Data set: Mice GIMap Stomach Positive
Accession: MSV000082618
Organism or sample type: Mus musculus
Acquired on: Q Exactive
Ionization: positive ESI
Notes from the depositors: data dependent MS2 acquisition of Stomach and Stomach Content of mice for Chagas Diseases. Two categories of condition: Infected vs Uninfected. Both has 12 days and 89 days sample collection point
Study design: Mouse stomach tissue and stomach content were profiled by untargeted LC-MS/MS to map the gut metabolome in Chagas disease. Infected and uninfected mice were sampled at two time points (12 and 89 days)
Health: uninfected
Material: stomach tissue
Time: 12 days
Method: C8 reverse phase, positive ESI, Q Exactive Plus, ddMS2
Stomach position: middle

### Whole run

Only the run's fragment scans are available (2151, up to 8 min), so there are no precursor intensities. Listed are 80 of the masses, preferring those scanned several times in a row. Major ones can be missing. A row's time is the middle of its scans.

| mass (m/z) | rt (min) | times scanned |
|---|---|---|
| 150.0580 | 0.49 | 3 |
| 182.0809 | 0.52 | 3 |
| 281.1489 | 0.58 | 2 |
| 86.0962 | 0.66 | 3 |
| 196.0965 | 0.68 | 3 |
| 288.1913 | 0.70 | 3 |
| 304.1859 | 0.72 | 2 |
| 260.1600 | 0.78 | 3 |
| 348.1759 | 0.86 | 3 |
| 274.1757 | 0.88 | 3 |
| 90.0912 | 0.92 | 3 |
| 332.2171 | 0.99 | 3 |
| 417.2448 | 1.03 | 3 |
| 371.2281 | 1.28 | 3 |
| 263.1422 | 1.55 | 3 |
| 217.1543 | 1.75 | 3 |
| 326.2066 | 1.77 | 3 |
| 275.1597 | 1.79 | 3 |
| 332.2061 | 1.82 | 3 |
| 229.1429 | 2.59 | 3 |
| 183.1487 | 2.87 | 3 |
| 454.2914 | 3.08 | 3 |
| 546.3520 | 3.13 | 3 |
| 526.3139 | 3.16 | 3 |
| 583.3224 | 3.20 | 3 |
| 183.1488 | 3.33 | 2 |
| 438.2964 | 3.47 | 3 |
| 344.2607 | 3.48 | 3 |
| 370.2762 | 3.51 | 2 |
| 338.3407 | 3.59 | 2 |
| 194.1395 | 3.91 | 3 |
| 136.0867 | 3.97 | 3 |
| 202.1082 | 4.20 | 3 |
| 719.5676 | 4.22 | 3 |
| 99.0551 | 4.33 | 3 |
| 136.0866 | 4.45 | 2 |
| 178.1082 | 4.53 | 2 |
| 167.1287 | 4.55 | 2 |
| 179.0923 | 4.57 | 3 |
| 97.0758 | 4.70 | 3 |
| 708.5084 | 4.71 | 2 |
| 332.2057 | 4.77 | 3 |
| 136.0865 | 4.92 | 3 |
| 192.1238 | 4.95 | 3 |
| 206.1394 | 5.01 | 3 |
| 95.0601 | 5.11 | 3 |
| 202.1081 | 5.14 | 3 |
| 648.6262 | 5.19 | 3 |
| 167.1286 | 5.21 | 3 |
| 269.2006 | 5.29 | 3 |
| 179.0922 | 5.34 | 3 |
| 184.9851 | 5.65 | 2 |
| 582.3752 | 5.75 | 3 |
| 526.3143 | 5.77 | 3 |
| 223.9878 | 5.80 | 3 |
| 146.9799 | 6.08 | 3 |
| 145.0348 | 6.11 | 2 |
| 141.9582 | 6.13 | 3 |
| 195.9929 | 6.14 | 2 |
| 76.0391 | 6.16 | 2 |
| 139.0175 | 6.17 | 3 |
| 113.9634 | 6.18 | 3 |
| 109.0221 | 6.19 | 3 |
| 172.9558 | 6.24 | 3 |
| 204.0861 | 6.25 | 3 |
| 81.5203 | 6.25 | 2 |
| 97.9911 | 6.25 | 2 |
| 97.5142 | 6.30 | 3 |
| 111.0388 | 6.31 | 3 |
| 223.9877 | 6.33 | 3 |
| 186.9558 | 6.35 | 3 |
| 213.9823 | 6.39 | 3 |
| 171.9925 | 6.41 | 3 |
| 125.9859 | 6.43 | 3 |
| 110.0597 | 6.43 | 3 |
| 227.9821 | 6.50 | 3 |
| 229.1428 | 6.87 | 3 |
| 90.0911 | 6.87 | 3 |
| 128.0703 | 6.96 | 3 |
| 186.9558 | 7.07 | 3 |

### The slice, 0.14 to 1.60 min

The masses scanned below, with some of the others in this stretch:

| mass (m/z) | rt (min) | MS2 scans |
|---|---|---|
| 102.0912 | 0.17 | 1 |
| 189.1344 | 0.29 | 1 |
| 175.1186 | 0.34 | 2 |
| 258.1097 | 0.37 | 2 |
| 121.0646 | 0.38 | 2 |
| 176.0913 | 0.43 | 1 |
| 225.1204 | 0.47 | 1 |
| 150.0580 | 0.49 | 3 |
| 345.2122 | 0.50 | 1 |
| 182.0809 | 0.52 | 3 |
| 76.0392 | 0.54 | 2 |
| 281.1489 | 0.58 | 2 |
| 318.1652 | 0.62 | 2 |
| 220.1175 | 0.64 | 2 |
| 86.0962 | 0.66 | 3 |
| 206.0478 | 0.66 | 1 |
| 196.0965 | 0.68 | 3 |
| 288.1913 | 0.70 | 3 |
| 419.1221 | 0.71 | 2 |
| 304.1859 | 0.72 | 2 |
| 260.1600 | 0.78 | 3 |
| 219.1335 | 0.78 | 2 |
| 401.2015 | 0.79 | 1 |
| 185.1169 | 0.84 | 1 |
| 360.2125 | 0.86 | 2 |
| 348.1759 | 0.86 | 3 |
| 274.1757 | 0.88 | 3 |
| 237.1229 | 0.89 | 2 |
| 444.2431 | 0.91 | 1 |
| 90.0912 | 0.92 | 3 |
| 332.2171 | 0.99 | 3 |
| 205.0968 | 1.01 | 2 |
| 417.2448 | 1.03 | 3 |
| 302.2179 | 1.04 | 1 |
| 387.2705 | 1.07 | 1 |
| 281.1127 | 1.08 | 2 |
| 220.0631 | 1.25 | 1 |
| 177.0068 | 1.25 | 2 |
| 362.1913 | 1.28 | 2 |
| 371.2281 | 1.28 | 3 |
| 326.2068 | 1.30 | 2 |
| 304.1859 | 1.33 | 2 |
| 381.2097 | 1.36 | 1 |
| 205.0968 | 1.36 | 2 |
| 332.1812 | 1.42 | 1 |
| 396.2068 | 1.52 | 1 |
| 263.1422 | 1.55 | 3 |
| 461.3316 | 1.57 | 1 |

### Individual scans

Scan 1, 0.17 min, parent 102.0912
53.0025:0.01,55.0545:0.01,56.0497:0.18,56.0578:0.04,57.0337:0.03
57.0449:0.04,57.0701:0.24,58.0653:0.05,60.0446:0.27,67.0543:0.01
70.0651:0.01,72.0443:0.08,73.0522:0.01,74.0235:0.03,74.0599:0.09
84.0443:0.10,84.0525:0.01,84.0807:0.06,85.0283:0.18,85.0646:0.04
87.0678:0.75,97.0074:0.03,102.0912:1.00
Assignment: Ion formula C5H12NO+; adduct and structure open.
Annotated peaks:
56.0497 C3H6N+ loss of C2H6O
57.0337 C3H5O+ loss of C2H7N
57.0701 C4H9+ loss of CH3NO
58.0653 C3H8N+ loss of C2H4O
60.0446 C2H6NO+ loss of C3H6
72.0443 C3H6NO+ loss of C2H6
74.0599 C3H8NO+ loss of C2H4
84.0807 C5H10N+ loss of H2O
85.0646 C5H9O+ loss of NH3
102.0912 precursor

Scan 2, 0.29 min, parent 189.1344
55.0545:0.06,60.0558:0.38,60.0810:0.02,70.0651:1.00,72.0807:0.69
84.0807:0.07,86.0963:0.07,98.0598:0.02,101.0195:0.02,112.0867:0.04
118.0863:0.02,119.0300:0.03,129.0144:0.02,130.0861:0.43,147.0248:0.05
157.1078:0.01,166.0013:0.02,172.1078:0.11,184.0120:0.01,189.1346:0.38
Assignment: Likely formula C7H16N4O2 ([M+H]+, ion C7H17N4O2+). Likely class: Carboxylic acids and derivatives.
Annotated peaks:
55.0545 C4H7+
70.0651 C4H8N+
72.0807 C4H10N+
84.0807 C5H10N+
86.0963 C5H12N+
112.0867 C5H10N3+ loss of C2H7NO2
130.0861 C6H12NO2+ loss of CH5N3
172.1078 C7H14N3O2+ loss of NH3
189.1346 precursor

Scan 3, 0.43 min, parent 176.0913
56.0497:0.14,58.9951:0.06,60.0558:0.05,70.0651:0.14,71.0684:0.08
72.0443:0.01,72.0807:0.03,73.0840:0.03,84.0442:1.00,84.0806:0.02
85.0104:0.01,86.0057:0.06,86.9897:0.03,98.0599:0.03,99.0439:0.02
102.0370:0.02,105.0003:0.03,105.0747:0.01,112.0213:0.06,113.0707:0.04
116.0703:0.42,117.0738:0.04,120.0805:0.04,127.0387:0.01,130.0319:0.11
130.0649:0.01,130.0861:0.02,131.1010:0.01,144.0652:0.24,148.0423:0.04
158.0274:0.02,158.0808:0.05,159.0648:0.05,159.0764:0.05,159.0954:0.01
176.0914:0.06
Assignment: Likely formula C7H13NO4 ([M+H]+, ion C7H14NO4+). Likely class: Carboxylic acids and derivatives.
Annotated peaks:
56.0497 C3H6N+
70.0651 C4H8N+
84.0442 C4H6NO+ loss of C3H8O3
116.0703 C5H10NO2+ loss of C2H4O2
144.0652 C6H10NO3+ loss of CH4O
158.0808 C7H12NO3+ loss of H2O
159.0648 C7H11O4+ loss of NH3
176.0914 precursor
Structure candidates for C7H13NO4 [M+H]+, most likely first:
dimethyl 2-aminopentanedioate, COC(=O)CCC(N)C(=O)OC 0.45
Poly(gamma-ethyl L-glutamate), CCOC(=O)CCC(N)C(=O)O 0.05
something else 0.50

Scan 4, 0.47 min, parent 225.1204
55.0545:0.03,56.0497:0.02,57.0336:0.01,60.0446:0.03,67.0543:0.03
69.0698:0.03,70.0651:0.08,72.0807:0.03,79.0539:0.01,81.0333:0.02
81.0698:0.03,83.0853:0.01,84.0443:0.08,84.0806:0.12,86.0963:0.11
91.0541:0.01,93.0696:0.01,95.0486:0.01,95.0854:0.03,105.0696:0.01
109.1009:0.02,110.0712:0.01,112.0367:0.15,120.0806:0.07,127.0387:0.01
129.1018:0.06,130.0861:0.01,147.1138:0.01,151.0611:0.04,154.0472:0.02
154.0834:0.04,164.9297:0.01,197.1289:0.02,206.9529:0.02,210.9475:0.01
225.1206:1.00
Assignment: Likely formula C9H18N2O3 ([M+Na]+, ion C9H18N2NaO3+).
Annotated peaks:
55.0545 C4H7+
56.0497 C3H6N+
57.0336 C3H5O+
60.0446 C2H6NO+
67.0543 C5H7+
69.0698 C5H9+
70.0651 C4H8N+
72.0807 C4H10N+
79.0539 C6H7+
81.0333 C5H5O+
81.0698 C6H9+
83.0853 C6H11+
84.0443 C4H6NO+
84.0806 C5H10N+
86.0963 C5H12N+
91.0541 C7H7+
93.0696 C7H9+
95.0486 C6H7O+
95.0854 C7H11+
105.0696 C8H9+
109.1009 C8H13+
112.0367 C3H7NNaO2+
120.0806 C8H10N+
127.0387 C6H7O3+
129.1018 C6H13N2O+ loss of C3H5NaO2
130.0861 C6H12NO2+ loss of C3H6NNaO
154.0472 C5H9NNaO3+ loss of C4H9N
154.0834 C6H13NNaO2+ loss of C3H5NO
225.1206 precursor

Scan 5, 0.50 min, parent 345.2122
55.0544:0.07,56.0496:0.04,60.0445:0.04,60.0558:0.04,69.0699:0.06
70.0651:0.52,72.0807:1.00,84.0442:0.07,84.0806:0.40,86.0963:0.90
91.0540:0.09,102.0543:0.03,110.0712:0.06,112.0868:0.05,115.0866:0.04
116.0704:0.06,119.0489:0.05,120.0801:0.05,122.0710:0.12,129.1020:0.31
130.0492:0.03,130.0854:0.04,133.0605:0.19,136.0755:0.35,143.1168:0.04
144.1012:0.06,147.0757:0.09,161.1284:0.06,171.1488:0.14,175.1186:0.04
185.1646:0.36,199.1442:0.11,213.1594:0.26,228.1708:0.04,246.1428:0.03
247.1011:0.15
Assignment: Likely formula C15H28N4O5 ([M+H]+, ion C15H29N4O5+).
Annotated peaks:
55.0544 C4H7+
69.0699 C5H9+
70.0651 C4H8N+
72.0807 C4H10N+
84.0442 C4H6NO+
84.0806 C5H10N+
86.0963 C5H12N+
91.0540 C7H7+
110.0712 C5H8N3+
112.0868 C5H10N3+
116.0704 C5H10NO2+
119.0489 C8H7O+
120.0801 C8H10N+
122.0710 C6H8N3+
129.1020 C6H13N2O+
133.0605 C4H9N2O3+
136.0755 C8H10NO+
144.1012 C7H14NO2+
147.0757 C5H11N2O3+
161.1284 C7H17N2O2+
171.1488 C9H19N2O+
185.1646 C10H21N2O+
199.1442 C10H19N2O2+
213.1594 C11H21N2O2+

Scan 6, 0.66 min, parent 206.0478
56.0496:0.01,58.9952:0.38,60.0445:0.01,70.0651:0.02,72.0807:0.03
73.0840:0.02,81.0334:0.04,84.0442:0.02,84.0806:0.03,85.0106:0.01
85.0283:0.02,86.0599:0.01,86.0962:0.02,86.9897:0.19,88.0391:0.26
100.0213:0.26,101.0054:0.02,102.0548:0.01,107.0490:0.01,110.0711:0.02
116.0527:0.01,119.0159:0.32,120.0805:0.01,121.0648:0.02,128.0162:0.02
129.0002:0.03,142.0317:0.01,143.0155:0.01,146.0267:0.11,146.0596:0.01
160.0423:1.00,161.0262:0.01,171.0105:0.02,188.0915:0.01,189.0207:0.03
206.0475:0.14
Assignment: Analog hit: a known compound | CC(NC(CCS)C(=O)O)C(=O)O | [M+H]+ | delta -2.0157 | -H2. Likely C7H11NO4S, observed as [M+H]+. The formula is firmer than the structure.
Annotated peaks:
58.9952 C2H3S+
85.0106 C4H5S+
86.9897 C3H3OS+
88.0391 C3H6NO2+
100.0213 C4H6NS+
102.0548 C4H8NO2+
119.0159 C4H7O2S+ loss of C3H5NO2
129.0002 C5H5O2S+ loss of C2H7NO2
143.0155 C6H7O2S+ loss of CH5NO2
146.0267 C5H8NO2S+ loss of C2H4O2
160.0423 C6H10NO2S+ loss of CH2O2
206.0475 precursor

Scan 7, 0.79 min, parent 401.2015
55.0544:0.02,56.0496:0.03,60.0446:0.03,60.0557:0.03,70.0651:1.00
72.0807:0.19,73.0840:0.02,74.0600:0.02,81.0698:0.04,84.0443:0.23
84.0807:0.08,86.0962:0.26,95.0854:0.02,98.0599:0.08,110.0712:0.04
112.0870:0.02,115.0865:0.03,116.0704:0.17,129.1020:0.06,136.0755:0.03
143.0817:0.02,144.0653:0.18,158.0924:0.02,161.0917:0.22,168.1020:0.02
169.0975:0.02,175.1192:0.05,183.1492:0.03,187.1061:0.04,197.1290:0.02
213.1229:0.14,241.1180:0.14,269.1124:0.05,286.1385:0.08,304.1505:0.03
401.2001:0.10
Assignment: Likely formula C17H28N4O7 ([M+H]+, ion C17H29N4O7+). Likely class: Carboxylic acids and derivatives.
Annotated peaks:
70.0651 C4H8N+
72.0807 C4H10N+
84.0443 C4H6NO+
84.0807 C5H10N+
86.0962 C5H12N+
98.0599 C5H8NO+
110.0712 C5H8N3+
116.0704 C5H10NO2+
129.1020 C6H13N2O+
144.0653 C6H10NO3+
161.0917 C6H13N2O3+
175.1192 C6H15N4O2+
213.1229 C10H17N2O3+
241.1180 C11H17N2O4+
269.1124 C12H17N2O5+
286.1385 C12H20N3O5+
401.2001 precursor

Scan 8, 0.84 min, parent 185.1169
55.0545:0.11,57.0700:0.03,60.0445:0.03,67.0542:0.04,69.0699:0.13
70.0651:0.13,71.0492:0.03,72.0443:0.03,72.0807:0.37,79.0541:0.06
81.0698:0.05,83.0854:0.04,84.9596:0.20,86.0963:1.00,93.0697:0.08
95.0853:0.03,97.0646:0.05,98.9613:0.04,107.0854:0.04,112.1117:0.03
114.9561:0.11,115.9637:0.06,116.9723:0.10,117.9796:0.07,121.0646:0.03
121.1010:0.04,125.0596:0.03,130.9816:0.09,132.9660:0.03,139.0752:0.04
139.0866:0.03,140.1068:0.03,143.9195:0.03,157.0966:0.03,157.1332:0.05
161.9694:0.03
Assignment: Low-mass fragments fit 93.0697 C7H9+, 81.0698 C6H9+, 79.0541 C6H7+, 69.0699 C5H9+, 55.0545 C4H7+.

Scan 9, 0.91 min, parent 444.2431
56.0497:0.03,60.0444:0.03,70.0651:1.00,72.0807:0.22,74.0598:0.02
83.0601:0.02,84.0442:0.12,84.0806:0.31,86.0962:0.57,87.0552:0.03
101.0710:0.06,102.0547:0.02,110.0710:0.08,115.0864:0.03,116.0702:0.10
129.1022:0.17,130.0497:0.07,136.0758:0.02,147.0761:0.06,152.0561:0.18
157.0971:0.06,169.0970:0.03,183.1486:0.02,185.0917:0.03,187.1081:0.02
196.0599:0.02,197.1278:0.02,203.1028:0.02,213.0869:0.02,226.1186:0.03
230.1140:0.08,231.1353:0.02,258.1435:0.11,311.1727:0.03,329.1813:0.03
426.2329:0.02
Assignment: Likely formula C19H33N5O7 ([M+H]+, ion C19H34N5O7+).
Annotated peaks:
70.0651 C4H8N+
72.0807 C4H10N+
84.0442 C4H6NO+
84.0806 C5H10N+
86.0962 C5H12N+
101.0710 C4H9N2O+
110.0710 C5H8N3+
116.0702 C5H10NO2+
129.1022 C6H13N2O+
130.0497 C5H8NO3+
147.0761 C5H11N2O3+
152.0561 C5H6N5O+
157.0971 C7H13N2O2+
258.1435 C11H20N3O4+

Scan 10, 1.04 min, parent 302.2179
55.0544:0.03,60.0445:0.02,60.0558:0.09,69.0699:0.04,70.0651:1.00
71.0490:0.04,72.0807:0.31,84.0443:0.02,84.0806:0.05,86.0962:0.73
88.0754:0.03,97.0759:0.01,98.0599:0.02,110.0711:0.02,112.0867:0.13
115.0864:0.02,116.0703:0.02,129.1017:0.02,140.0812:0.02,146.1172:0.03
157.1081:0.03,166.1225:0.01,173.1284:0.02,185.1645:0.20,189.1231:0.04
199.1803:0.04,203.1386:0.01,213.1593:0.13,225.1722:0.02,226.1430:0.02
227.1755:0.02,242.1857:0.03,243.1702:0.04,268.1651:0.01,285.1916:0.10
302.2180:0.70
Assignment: Likely formula C13H27N5O3 ([M+H]+, ion C13H28N5O3+). Likely class: Carboxylic acids and derivatives.
Annotated peaks:
69.0699 C5H9+
70.0651 C4H8N+
71.0490 C4H7O+
72.0807 C4H10N+
84.0806 C5H10N+
86.0962 C5H12N+
112.0867 C5H10N3+
185.1645 C10H21N2O+
199.1803 C11H23N2O+
213.1593 C11H21N2O2+ loss of C2H7N3O
243.1702 C12H23N2O3+ loss of CH5N3
285.1916 C13H25N4O3+ loss of NH3
302.2180 precursor

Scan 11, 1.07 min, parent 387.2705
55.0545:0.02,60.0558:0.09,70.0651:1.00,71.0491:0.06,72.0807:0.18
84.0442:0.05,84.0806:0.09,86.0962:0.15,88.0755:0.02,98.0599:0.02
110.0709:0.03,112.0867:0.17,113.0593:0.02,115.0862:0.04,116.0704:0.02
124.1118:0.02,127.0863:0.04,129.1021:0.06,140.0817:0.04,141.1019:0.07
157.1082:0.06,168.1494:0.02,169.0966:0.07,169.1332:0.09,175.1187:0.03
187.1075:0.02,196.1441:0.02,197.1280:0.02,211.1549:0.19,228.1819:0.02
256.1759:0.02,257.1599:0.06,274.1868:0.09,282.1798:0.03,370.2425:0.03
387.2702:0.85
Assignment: Likely formula C17H34N6O4 ([M+H]+, ion C17H35N6O4+). Likely class: Polypeptides.
Annotated peaks:
70.0651 C4H8N+
71.0491 C4H7O+
72.0807 C4H10N+
84.0442 C4H6NO+
84.0806 C5H10N+
86.0962 C5H12N+
112.0867 C5H10N3+
129.1021 C6H13N2O+
140.0817 C6H10N3O+
141.1019 C7H13N2O+
157.1082 C6H13N4O+
169.0966 C8H13N2O2+
169.1332 C9H17N2O+
211.1549 C10H19N4O+
257.1599 C11H21N4O3+
274.1868 C11H24N5O3+
387.2702 precursor
Structure candidates for C17H34N6O4 [M+H]+, most likely first:
Arg-Val-Ile, CCC(C)C(NC(=O)C(NC(=O)C(N)CCCN=C(N)N)C(C)C)C(=O)O 0.17
Arg-Val-Leu, CC(C)CC(NC(=O)C(NC(=O)C(N)CCCN=C(N)N)C(C)C)C(=O)O 0.09
something else 0.74

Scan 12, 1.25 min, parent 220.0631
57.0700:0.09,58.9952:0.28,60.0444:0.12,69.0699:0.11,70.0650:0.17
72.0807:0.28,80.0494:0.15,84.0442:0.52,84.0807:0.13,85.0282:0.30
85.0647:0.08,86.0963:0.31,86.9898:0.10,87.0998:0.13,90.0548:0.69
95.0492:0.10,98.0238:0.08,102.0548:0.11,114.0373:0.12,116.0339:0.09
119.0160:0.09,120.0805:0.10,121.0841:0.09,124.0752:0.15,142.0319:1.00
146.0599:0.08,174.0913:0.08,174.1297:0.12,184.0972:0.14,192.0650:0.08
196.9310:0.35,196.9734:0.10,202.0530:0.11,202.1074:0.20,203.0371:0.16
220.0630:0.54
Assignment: Ion formula probably C8H14NO4S+. Likely class: Carboxylic acids and derivatives.
Annotated peaks:
57.0700 C4H9+
58.9952 C2H3S+
60.0444 C2H6NO+
69.0699 C5H9+
70.0650 C4H8N+
72.0807 C4H10N+
80.0494 C5H6N+
84.0442 C4H6NO+
84.0807 C5H10N+
85.0282 C4H5O2+
85.0647 C5H9O+
86.0963 C5H12N+
86.9898 C3H3OS+
90.0548 C3H8NO2+
95.0492 C6H7O+
98.0238 C4H4NO2+
102.0548 C4H8NO2+
114.0373 C5H8NS+
116.0339 C4H6NO3+
119.0160 C4H7O2S+
120.0805 C8H10N+
124.0752 C7H10NO+ loss of CH4O3S
142.0319 C6H8NOS+ loss of C2H6O3
202.0530 C8H12NO3S+ loss of H2O
203.0371 C8H11O4S+ loss of NH3
220.0630 precursor
Structure candidates for C8H13NO4S [M+H]+, most likely first:
COC(=O)C1CSC(CCC(=O)O)N1 (in silico) 0.15
something else 0.85

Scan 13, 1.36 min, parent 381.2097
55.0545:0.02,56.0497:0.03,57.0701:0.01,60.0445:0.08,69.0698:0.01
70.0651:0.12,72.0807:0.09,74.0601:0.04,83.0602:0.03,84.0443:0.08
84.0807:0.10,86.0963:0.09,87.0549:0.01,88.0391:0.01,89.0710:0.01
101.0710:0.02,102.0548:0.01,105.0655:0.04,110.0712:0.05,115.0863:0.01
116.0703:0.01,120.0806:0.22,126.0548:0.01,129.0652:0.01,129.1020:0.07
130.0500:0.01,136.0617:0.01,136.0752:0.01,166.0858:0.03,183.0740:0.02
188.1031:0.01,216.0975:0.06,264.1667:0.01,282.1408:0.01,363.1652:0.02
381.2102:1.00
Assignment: Likely formula C16H30N4O5 ([M+Na]+, ion C16H30N4NaO5+). Likely class: Polypeptides. Another ion of the same compound would help confirm this.
Annotated peaks:
55.0545 C4H7+
56.0497 C3H6N+
57.0701 C4H9+
60.0445 C2H6NO+
69.0698 C5H9+
70.0651 C4H8N+
72.0807 C4H10N+
74.0601 C3H8NO+
83.0602 C4H7N2+
84.0443 C4H6NO+
84.0807 C5H10N+
86.0963 C5H12N+
87.0549 C3H7N2O+
89.0710 C3H9N2O+
101.0710 C4H9N2O+
102.0548 C4H8NO2+
105.0655 C3H9N2O2+
110.0712 C5H8N3+
115.0863 C5H11N2O+
116.0703 C5H10NO2+
120.0806 C8H10N+
126.0548 C6H8NO2+
129.0652 C5H9N2O2+
129.1020 C6H13N2O+
130.0500 C5H8NO3+
136.0752 C8H10NO+
166.0858 C9H12NO2+
183.0740 C6H12N2NaO3+
216.0975 C8H14N3O4+
282.1408 C11H21N3NaO4+ loss of C5H9NO
381.2102 precursor

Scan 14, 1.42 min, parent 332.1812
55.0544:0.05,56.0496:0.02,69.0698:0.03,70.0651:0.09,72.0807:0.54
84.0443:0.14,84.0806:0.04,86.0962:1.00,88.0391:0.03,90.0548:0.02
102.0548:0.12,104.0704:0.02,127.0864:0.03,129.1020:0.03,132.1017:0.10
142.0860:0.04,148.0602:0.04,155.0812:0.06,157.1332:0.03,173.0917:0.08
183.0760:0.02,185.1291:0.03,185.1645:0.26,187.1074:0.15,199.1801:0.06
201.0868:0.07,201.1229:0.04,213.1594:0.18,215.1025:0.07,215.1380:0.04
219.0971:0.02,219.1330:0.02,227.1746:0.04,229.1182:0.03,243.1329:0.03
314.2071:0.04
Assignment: Likely formula C14H25N3O6 ([M+H]+, ion C14H26N3O6+).
Annotated peaks:
55.0544 C4H7+
70.0651 C4H8N+
72.0807 C4H10N+
84.0443 C4H6NO+
86.0962 C5H12N+
102.0548 C4H8NO2+
132.1017 C6H14NO2+
155.0812 C7H11N2O2+
173.0917 C7H13N2O3+
185.1645 C10H21N2O+
187.1074 C8H15N2O3+
199.1801 C11H23N2O+
201.0868 C8H13N2O4+
201.1229 C9H17N2O3+
213.1594 C11H21N2O2+
215.1025 C9H15N2O4+
227.1746 C12H23N2O2+

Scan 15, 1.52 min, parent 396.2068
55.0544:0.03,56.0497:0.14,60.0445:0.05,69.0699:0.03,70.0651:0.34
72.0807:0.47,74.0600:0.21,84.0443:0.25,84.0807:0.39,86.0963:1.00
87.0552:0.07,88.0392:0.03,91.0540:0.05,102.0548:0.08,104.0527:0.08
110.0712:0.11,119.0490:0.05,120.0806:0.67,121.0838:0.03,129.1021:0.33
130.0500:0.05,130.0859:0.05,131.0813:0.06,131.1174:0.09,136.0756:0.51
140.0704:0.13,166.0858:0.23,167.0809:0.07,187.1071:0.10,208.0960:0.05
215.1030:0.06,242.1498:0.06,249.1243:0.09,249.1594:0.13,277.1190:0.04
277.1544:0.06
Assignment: Low-mass fragments fit 167.0809 C8H11N2O2+, 140.0704 C7H10NO2+, 136.0756 C8H10NO+, 131.1174 C6H15N2O+, 131.0813 C5H11N2O2+, 130.0859 C6H12NO2+, 129.1021 C6H13N2O+, 120.0806 C8H10N+, 110.0712 C5H8N3+, 102.0548 C4H8NO2+, 91.0540 C7H7+, 87.0552 C3H7N2O+, 86.0963 C5H12N+, 84.0807 C5H10N+, 84.0443 C4H6NO+, 74.0600 C3H8NO+, 72.0807 C4H10N+, 70.0651 C4H8N+, 60.0445 C2H6NO+, 56.0497 C3H6N+.

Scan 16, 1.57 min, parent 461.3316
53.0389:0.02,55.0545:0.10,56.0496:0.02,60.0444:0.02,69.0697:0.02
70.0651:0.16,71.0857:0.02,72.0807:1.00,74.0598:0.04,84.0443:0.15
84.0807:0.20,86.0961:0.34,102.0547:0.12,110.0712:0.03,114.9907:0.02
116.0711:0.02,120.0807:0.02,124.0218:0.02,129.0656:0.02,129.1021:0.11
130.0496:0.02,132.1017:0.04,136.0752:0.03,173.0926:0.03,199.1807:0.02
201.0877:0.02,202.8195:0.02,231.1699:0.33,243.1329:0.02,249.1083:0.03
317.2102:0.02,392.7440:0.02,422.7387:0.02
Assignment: Ion formula C22H45N4O6+; adduct and structure open. Likely class: Carboxylic acids and derivatives.
Annotated peaks:
55.0545 C4H7+
70.0651 C4H8N+
72.0807 C4H10N+
84.0443 C4H6NO+
84.0807 C5H10N+
86.0961 C5H12N+
102.0547 C4H8NO2+
129.1021 C6H13N2O+
132.1017 C6H14NO2+
231.1699 C11H23N2O3+
Structure candidates for C11H22N2O3 [2M+H]+, most likely first:
ValylIsoleucine, CCC(C)C(NC(=O)C(N)C(C)C)C(=O)O 0.19
Valylleucine, CC(C)CC(NC(=O)C(N)C(C)C)C(=O)O 0.12
something else 0.69

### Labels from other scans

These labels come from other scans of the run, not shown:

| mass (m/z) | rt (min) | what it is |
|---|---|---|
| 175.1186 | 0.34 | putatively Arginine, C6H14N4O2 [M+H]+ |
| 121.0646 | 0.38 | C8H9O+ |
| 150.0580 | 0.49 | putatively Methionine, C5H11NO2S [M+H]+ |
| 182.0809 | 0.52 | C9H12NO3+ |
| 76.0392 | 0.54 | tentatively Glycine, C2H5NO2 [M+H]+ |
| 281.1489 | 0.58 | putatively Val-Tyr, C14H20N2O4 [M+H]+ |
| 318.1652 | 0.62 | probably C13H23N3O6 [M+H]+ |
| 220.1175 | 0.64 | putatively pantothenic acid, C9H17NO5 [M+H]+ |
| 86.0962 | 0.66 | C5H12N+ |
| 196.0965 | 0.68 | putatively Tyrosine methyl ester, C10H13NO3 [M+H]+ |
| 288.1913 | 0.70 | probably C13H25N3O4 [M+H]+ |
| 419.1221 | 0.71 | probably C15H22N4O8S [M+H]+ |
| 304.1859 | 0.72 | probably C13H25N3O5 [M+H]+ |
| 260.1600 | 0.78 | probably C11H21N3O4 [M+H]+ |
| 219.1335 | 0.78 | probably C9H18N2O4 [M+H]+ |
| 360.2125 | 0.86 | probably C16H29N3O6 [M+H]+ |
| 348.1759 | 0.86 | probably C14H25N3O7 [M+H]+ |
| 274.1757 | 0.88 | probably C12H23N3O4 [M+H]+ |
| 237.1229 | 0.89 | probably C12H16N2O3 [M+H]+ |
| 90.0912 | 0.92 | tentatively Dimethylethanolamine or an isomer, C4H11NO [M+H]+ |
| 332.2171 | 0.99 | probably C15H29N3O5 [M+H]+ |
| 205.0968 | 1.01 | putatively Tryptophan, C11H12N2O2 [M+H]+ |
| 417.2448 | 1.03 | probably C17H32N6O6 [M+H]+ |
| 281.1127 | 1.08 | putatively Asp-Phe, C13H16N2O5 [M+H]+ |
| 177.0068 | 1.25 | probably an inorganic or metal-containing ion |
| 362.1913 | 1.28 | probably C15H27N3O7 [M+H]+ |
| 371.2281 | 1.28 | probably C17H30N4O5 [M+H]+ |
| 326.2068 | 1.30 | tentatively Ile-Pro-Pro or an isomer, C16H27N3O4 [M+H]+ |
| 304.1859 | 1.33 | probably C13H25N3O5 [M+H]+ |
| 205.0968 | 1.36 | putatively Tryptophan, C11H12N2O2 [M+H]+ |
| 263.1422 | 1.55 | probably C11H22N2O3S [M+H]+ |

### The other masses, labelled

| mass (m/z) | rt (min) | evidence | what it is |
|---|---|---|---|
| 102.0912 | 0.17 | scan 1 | C5H12NO+ |
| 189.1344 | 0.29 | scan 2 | probably C7H16N4O2 [M+H]+ |
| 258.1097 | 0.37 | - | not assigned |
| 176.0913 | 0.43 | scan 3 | probably C7H13NO4 [M+H]+ |
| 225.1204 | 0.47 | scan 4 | probably C9H18N2O3 [M+Na]+ |
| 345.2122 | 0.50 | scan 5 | probably C15H28N4O5 [M+H]+ |
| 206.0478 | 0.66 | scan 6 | probably C7H11NO4S [M+H]+ |
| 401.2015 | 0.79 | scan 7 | probably C17H28N4O7 [M+H]+ |
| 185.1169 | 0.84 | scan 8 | not assigned |
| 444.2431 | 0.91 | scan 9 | probably C19H33N5O7 [M+H]+ |
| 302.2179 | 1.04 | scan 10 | probably C13H27N5O3 [M+H]+ |
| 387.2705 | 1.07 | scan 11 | probably C17H34N6O4 [M+H]+ |
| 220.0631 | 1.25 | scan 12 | tentatively C8H14NO4S+ |
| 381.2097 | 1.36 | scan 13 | probably C16H30N4O5 [M+Na]+ |
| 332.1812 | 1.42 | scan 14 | probably C14H25N3O6 [M+H]+ |
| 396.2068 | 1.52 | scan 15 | not assigned |
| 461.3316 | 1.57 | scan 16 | C22H45N4O6+ |